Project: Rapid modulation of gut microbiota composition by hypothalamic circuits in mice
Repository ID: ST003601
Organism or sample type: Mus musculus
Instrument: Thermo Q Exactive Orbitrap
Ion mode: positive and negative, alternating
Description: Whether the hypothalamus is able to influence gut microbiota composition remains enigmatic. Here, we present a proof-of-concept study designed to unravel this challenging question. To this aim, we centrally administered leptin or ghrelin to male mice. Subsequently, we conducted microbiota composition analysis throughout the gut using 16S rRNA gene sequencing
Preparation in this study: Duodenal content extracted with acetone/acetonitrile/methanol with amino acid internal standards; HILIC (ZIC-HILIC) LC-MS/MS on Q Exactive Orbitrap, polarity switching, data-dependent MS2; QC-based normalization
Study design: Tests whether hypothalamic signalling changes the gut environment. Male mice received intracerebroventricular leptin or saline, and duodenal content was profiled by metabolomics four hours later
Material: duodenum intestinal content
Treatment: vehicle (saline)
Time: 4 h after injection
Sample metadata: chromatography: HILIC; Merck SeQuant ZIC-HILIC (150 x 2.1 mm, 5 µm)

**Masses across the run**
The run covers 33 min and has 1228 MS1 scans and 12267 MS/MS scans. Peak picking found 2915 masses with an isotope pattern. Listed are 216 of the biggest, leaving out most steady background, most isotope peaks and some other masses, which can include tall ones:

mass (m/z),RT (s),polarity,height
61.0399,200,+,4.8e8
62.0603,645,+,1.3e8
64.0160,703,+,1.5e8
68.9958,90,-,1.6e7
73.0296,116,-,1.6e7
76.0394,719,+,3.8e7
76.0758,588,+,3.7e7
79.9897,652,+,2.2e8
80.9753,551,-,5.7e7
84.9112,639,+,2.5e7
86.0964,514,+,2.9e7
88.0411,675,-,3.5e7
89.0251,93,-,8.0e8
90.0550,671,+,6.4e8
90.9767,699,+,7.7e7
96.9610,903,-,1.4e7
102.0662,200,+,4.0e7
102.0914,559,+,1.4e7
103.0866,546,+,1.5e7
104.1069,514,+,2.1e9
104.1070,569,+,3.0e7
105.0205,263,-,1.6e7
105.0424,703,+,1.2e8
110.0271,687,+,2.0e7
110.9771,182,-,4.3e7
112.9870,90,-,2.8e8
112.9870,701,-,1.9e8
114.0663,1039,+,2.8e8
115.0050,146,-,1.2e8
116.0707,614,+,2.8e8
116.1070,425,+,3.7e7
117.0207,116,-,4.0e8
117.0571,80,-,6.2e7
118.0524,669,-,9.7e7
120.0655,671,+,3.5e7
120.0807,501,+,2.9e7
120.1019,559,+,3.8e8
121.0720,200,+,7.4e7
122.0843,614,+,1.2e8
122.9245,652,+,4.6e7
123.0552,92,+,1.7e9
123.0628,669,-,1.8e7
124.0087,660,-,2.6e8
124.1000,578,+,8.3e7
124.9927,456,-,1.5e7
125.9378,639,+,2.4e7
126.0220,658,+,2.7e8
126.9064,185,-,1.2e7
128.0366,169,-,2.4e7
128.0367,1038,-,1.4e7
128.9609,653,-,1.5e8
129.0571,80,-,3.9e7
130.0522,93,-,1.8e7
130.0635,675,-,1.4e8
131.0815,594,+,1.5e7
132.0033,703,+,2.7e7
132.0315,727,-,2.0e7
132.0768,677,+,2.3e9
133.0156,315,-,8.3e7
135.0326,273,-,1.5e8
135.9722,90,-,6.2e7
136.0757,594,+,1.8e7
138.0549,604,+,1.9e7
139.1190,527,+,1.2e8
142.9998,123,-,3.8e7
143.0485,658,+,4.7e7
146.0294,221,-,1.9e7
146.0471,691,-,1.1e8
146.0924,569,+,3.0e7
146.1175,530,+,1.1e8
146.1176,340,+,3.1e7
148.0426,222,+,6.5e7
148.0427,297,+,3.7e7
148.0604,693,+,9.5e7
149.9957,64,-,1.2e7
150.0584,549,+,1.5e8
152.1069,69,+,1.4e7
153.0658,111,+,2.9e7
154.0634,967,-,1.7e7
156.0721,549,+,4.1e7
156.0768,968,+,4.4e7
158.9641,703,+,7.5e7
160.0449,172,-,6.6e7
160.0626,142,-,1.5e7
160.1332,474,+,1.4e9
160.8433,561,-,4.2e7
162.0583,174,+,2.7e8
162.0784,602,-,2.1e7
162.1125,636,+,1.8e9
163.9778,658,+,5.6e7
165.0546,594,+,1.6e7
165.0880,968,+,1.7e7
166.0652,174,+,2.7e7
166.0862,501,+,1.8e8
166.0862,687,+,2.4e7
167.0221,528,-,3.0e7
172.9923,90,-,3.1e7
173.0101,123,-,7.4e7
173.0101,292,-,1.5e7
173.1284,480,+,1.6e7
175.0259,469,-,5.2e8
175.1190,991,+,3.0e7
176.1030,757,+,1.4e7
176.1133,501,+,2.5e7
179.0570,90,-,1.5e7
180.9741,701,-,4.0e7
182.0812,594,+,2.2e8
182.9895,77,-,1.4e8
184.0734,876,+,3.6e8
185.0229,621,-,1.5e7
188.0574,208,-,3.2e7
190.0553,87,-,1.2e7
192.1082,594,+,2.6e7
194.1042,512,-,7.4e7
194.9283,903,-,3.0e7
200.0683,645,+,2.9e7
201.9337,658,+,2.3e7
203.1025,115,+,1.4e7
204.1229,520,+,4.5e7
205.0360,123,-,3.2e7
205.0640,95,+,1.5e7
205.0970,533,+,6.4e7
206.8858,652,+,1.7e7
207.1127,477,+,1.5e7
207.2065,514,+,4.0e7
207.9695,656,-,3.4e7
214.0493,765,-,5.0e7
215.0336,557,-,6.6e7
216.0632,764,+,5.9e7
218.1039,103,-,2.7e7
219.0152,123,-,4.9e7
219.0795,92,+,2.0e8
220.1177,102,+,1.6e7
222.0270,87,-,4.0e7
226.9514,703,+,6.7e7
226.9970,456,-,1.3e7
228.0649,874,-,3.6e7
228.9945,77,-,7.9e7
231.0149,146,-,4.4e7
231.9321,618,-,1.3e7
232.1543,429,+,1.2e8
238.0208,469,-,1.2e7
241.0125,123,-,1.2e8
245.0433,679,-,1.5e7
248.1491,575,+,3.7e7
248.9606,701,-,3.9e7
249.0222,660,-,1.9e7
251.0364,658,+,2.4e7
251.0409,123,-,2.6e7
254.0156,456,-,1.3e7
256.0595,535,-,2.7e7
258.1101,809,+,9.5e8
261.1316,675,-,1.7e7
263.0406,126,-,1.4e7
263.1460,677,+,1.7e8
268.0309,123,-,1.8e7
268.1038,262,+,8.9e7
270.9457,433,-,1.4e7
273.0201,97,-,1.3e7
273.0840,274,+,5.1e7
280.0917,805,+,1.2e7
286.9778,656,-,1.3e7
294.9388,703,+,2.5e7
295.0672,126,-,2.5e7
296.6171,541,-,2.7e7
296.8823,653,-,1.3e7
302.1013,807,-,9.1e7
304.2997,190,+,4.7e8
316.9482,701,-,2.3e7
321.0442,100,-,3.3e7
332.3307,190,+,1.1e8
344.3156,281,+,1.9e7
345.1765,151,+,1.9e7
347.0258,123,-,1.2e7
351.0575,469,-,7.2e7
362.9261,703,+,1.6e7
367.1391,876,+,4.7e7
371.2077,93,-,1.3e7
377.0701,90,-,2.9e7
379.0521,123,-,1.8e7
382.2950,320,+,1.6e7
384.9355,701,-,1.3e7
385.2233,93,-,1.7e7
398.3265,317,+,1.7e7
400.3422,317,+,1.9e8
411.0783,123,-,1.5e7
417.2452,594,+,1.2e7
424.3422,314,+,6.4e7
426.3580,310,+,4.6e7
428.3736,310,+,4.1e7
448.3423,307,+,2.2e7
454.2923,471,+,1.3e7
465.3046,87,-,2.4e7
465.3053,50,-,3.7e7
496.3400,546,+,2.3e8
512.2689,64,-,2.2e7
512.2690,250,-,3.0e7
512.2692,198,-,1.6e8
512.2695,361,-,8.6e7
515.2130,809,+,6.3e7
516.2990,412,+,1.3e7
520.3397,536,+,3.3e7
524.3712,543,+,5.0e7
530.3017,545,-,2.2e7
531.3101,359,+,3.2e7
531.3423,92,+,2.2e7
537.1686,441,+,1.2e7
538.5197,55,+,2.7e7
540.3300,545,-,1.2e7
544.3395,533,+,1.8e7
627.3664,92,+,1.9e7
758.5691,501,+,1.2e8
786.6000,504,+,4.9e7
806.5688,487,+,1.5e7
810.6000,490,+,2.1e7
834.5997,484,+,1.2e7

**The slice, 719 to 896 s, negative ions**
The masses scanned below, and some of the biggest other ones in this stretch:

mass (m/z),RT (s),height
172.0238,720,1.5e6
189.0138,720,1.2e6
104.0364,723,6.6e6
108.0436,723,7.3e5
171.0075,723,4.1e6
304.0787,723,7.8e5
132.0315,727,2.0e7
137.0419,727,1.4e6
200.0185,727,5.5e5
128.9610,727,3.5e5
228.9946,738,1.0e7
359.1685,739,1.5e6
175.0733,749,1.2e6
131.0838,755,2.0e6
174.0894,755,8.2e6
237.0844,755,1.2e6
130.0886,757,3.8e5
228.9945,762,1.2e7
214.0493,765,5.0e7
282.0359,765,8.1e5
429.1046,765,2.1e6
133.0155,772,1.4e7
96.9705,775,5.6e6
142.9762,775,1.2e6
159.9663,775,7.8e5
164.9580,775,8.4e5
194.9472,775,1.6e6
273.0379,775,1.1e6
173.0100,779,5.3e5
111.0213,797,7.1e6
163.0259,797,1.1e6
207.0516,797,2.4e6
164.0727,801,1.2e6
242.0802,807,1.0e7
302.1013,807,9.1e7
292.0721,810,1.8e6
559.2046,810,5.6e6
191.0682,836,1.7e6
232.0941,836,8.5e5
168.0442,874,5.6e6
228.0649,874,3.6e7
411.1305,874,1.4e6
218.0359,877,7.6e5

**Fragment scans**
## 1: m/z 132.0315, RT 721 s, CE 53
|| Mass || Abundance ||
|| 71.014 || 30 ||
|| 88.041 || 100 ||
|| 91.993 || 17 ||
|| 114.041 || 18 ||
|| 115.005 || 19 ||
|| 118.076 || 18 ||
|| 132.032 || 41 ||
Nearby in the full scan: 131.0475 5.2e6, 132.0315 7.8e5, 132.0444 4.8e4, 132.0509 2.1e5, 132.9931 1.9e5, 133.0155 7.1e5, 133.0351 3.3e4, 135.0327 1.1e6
Losses from the precursor: NH3 to 115.005, CO2 to 88.041. Fragments with one fitting formula: 71.014 C3H3O2-.

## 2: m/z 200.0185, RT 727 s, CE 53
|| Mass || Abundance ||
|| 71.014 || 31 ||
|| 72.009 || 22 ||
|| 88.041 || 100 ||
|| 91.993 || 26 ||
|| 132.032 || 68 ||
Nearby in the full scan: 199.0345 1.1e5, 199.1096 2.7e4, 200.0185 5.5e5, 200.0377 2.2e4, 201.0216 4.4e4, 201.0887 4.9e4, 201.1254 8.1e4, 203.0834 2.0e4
Fragments with one fitting formula: 72.009 C2H2NO2-, 71.014 C3H3O2-.

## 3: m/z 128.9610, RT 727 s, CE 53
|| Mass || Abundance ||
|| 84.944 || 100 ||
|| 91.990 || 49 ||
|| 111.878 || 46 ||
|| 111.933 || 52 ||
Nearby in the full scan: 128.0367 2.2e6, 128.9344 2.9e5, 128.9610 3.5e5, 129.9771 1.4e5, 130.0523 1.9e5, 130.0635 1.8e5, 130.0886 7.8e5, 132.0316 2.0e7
Reads as inorganic or metal-containing ion. Estimated probability 0.65. The spectrum may be mixed.

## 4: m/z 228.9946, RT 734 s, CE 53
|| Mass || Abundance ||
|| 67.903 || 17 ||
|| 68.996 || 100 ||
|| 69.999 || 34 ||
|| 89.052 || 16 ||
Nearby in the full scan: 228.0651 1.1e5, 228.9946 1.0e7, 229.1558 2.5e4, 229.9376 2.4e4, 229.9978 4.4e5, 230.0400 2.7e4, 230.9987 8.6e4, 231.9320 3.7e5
Best ion formula, uncertain: C4H3F6O4-. This scan alone may not settle the call. Estimated probability 0.83.
Peak formulas, by exact mass:
68.996 = CF3- loss of C3H3F3O4

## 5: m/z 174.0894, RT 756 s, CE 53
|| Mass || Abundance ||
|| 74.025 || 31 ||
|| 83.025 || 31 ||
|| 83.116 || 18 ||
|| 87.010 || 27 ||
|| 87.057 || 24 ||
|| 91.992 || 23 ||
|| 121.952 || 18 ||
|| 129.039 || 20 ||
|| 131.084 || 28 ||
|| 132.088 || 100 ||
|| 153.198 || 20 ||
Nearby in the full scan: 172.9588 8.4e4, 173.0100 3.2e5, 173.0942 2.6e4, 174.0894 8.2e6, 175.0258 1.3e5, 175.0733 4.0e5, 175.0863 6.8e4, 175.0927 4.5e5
Losses from the precursor: HNCO to 131.084, C3H9NO2 to 83.025. Fragments with one fitting formula: 87.057 C3H7N2O-, 83.025 C3H3N2O-, 74.025 C2H4NO2-. Possible markers: 74.025 (glycinate).

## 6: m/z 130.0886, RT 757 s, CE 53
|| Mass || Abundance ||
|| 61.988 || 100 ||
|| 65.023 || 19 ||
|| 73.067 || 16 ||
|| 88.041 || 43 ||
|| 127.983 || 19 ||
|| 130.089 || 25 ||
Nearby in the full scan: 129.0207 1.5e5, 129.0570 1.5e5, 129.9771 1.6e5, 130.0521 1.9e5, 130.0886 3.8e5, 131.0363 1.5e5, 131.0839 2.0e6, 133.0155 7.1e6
Losses from the precursor: C3H6 to 88.041. Fragments with one fitting formula: 88.041 C3H6NO2-. The spectrum may be mixed.

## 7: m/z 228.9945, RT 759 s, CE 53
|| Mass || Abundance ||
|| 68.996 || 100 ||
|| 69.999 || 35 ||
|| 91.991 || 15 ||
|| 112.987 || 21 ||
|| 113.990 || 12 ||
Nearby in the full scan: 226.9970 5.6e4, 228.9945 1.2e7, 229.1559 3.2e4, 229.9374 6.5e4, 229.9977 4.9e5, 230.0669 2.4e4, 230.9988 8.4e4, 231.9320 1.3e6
Best ion formula, uncertain: C4H3F6O4-. This scan alone may not settle the call. Estimated probability 0.83.
Peak formulas, by exact mass:
68.996 = CF3- loss of C3H3F3O4

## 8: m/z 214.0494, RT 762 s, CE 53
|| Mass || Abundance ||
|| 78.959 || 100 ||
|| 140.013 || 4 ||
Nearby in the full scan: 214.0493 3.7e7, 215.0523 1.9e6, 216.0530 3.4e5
[M-H]- of C5H14NO6P, probably glycerol-3-phosphoethanolamine, NCCOP(=O)(O)OCC(O)CO. Estimated probability 0.76. Likely class: Glycerophospholipids.
Peak formulas, by exact mass:
78.959 = O3P- metaphosphate
Candidates for C5H14NO6P [M-H]-, with the chance of each:
glycerol-3-phosphoethanolamine, NCCOP(=O)(O)OCC(O)CO (76%)
NCCOP(=O)(O)OC(CO)CO (in silico) (3%)
something else (21%)

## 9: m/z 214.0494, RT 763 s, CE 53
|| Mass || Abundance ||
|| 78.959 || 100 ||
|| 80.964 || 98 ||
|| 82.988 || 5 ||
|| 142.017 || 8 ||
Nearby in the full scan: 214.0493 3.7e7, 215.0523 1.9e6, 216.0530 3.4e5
Best ion formula, uncertain: C5H13NO6P-. Estimated probability 0.59.
Peak formulas, by exact mass:
78.959 = O3P- loss of C5H13NO3

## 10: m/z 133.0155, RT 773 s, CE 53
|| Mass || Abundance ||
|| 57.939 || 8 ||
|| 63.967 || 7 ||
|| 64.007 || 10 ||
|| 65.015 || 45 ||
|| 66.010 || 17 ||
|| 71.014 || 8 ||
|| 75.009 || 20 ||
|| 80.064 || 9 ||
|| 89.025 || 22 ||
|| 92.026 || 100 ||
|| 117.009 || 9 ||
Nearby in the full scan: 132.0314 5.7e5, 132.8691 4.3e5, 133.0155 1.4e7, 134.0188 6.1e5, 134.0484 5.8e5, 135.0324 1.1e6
Best ion formula, uncertain: C5HN4O-. Some main peaks are unassigned, so the spectrum may be mixed.

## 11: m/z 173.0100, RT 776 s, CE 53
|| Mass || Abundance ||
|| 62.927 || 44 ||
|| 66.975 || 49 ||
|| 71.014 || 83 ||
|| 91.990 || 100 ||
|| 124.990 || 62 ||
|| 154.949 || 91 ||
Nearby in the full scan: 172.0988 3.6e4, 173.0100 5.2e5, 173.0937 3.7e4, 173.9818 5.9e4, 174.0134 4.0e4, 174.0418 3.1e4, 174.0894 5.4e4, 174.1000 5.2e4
Ion C6H5O6-, likely [M-H]- of C6H6O6; structure open.

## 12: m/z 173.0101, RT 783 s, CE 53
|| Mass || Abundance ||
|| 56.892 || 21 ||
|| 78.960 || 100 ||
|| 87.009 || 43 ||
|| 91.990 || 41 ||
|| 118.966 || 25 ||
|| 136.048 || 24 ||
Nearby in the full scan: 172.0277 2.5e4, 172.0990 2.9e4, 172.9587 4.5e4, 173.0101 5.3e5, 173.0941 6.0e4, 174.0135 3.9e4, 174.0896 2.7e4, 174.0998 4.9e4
Losses from the precursor: C3H2O3 to 87.009. Fragments with one fitting formula: 87.009 C3H3O3-.

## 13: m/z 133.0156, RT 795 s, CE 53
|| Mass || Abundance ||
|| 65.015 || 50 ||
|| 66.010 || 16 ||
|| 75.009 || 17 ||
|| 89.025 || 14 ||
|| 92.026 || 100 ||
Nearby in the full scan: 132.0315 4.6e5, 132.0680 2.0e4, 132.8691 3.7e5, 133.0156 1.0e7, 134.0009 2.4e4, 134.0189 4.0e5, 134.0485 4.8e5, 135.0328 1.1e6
Best ion formula, uncertain: C5HN4O-. Some main peaks are unassigned, so the spectrum may be mixed.

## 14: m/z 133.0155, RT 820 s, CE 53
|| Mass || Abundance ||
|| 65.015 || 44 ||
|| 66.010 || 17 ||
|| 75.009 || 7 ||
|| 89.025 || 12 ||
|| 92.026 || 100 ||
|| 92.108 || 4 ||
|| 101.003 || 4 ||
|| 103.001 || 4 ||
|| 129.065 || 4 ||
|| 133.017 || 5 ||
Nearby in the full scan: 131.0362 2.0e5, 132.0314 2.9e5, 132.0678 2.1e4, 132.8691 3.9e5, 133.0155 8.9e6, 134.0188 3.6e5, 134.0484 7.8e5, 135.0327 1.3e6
Best ion formula, uncertain: C5HN4O-. Some main peaks are unassigned, so the spectrum may be mixed.

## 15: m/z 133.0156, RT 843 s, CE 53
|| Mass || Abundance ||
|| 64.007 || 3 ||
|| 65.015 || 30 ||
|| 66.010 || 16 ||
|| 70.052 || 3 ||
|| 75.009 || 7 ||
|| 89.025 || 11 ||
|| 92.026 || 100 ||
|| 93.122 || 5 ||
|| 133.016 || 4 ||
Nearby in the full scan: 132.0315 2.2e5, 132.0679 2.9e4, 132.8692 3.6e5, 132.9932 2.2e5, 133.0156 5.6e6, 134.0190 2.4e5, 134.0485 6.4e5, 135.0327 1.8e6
Best ion formula, uncertain: C5HN4O-. Some main peaks are unassigned, so the spectrum may be mixed.

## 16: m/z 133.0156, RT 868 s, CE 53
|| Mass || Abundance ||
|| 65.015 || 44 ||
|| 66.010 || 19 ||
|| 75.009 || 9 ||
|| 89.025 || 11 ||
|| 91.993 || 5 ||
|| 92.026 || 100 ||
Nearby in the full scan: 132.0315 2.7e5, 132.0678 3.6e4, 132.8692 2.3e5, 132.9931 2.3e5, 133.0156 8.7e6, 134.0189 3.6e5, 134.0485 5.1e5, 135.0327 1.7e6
Best ion formula, uncertain: C5HN4O-. Some main peaks are unassigned, so the spectrum may be mixed.

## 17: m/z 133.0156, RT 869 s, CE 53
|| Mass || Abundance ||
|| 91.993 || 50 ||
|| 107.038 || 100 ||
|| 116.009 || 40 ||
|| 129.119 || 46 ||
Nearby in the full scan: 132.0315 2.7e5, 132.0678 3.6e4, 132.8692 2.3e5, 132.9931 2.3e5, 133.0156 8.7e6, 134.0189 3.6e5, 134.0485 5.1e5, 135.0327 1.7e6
Best ion formula, uncertain: C5HN4O-. This scan alone may not settle the call. Some main peaks are unassigned, so the spectrum may be mixed.

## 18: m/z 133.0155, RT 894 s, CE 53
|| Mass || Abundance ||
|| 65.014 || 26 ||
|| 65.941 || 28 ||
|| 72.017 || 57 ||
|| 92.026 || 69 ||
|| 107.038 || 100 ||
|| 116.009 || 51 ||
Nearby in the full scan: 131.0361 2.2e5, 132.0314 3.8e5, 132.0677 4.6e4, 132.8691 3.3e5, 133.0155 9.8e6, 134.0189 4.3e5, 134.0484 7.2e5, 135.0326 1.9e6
Best ion formula, uncertain: C5HN4O-. This scan alone may not settle the call. Some main peaks are unassigned, so the spectrum may be mixed.

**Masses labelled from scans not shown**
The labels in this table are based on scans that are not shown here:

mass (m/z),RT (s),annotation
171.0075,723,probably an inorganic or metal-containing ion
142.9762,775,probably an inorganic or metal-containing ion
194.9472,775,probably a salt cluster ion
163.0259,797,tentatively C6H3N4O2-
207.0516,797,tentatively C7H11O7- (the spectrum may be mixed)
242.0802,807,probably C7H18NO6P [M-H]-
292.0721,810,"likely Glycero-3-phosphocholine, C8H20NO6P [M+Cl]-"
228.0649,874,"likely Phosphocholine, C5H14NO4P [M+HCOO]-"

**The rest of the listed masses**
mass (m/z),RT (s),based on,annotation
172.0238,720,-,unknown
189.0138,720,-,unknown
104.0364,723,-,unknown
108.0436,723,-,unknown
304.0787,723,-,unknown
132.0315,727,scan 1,unknown
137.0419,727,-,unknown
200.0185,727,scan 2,unknown
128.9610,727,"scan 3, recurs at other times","probably an inorganic or metal-containing ion (perhaps background, or a peak's tail)"
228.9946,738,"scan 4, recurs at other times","tentatively C4H3F6O4- (perhaps background, or a peak's tail)"
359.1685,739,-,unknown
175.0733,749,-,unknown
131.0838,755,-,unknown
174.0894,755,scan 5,unknown
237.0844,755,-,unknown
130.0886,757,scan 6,unknown
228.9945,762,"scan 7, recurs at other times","tentatively C4H3F6O4- (perhaps background, or a peak's tail)"
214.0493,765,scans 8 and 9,"likely glycerol-3-phosphoethanolamine, C5H14NO6P [M-H]-"
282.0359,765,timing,probably [M-H+HCOONa]- of the molecule that gives 214.0493 (likely glycerol-3-phosphoethanolamine)
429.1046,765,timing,probably [2M-H]- of the molecule that gives 214.0493 (likely glycerol-3-phosphoethanolamine)
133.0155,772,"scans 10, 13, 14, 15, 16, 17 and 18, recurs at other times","tentatively C5HN4O- (the spectrum may be mixed) (perhaps background, or a peak's tail)"
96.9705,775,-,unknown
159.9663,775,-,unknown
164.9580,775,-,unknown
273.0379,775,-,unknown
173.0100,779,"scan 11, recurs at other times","probably C6H6O6 [M-H]- (perhaps background, or a peak's tail)"
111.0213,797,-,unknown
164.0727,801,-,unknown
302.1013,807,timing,probably [M+HCOO]- of the molecule that gives 292.0721 (likely Glycero-3-phosphocholine)
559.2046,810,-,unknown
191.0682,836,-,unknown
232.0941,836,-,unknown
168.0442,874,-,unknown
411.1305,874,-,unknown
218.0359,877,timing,probably [M+Cl]- of the molecule that gives 228.0649 (likely Phosphocholine)

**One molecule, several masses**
- At 765 s, 3 masses probably come from one molecule, likely glycerol-3-phosphoethanolamine (C5H14NO6P): 214.0493 [M-H]-, 282.0359 [M-H+HCOONa]- and 429.1046 [2M-H]-.
- At 810 s, 2 masses probably come from one molecule, likely Glycero-3-phosphocholine (C8H20NO6P): 292.0721 [M+Cl]- and 302.1013 [M+HCOO]-.
- At 874 s, 2 masses probably come from one molecule, likely Phosphocholine (C5H14NO4P): 228.0649 [M+HCOO]- and 218.0359 [M+Cl]-.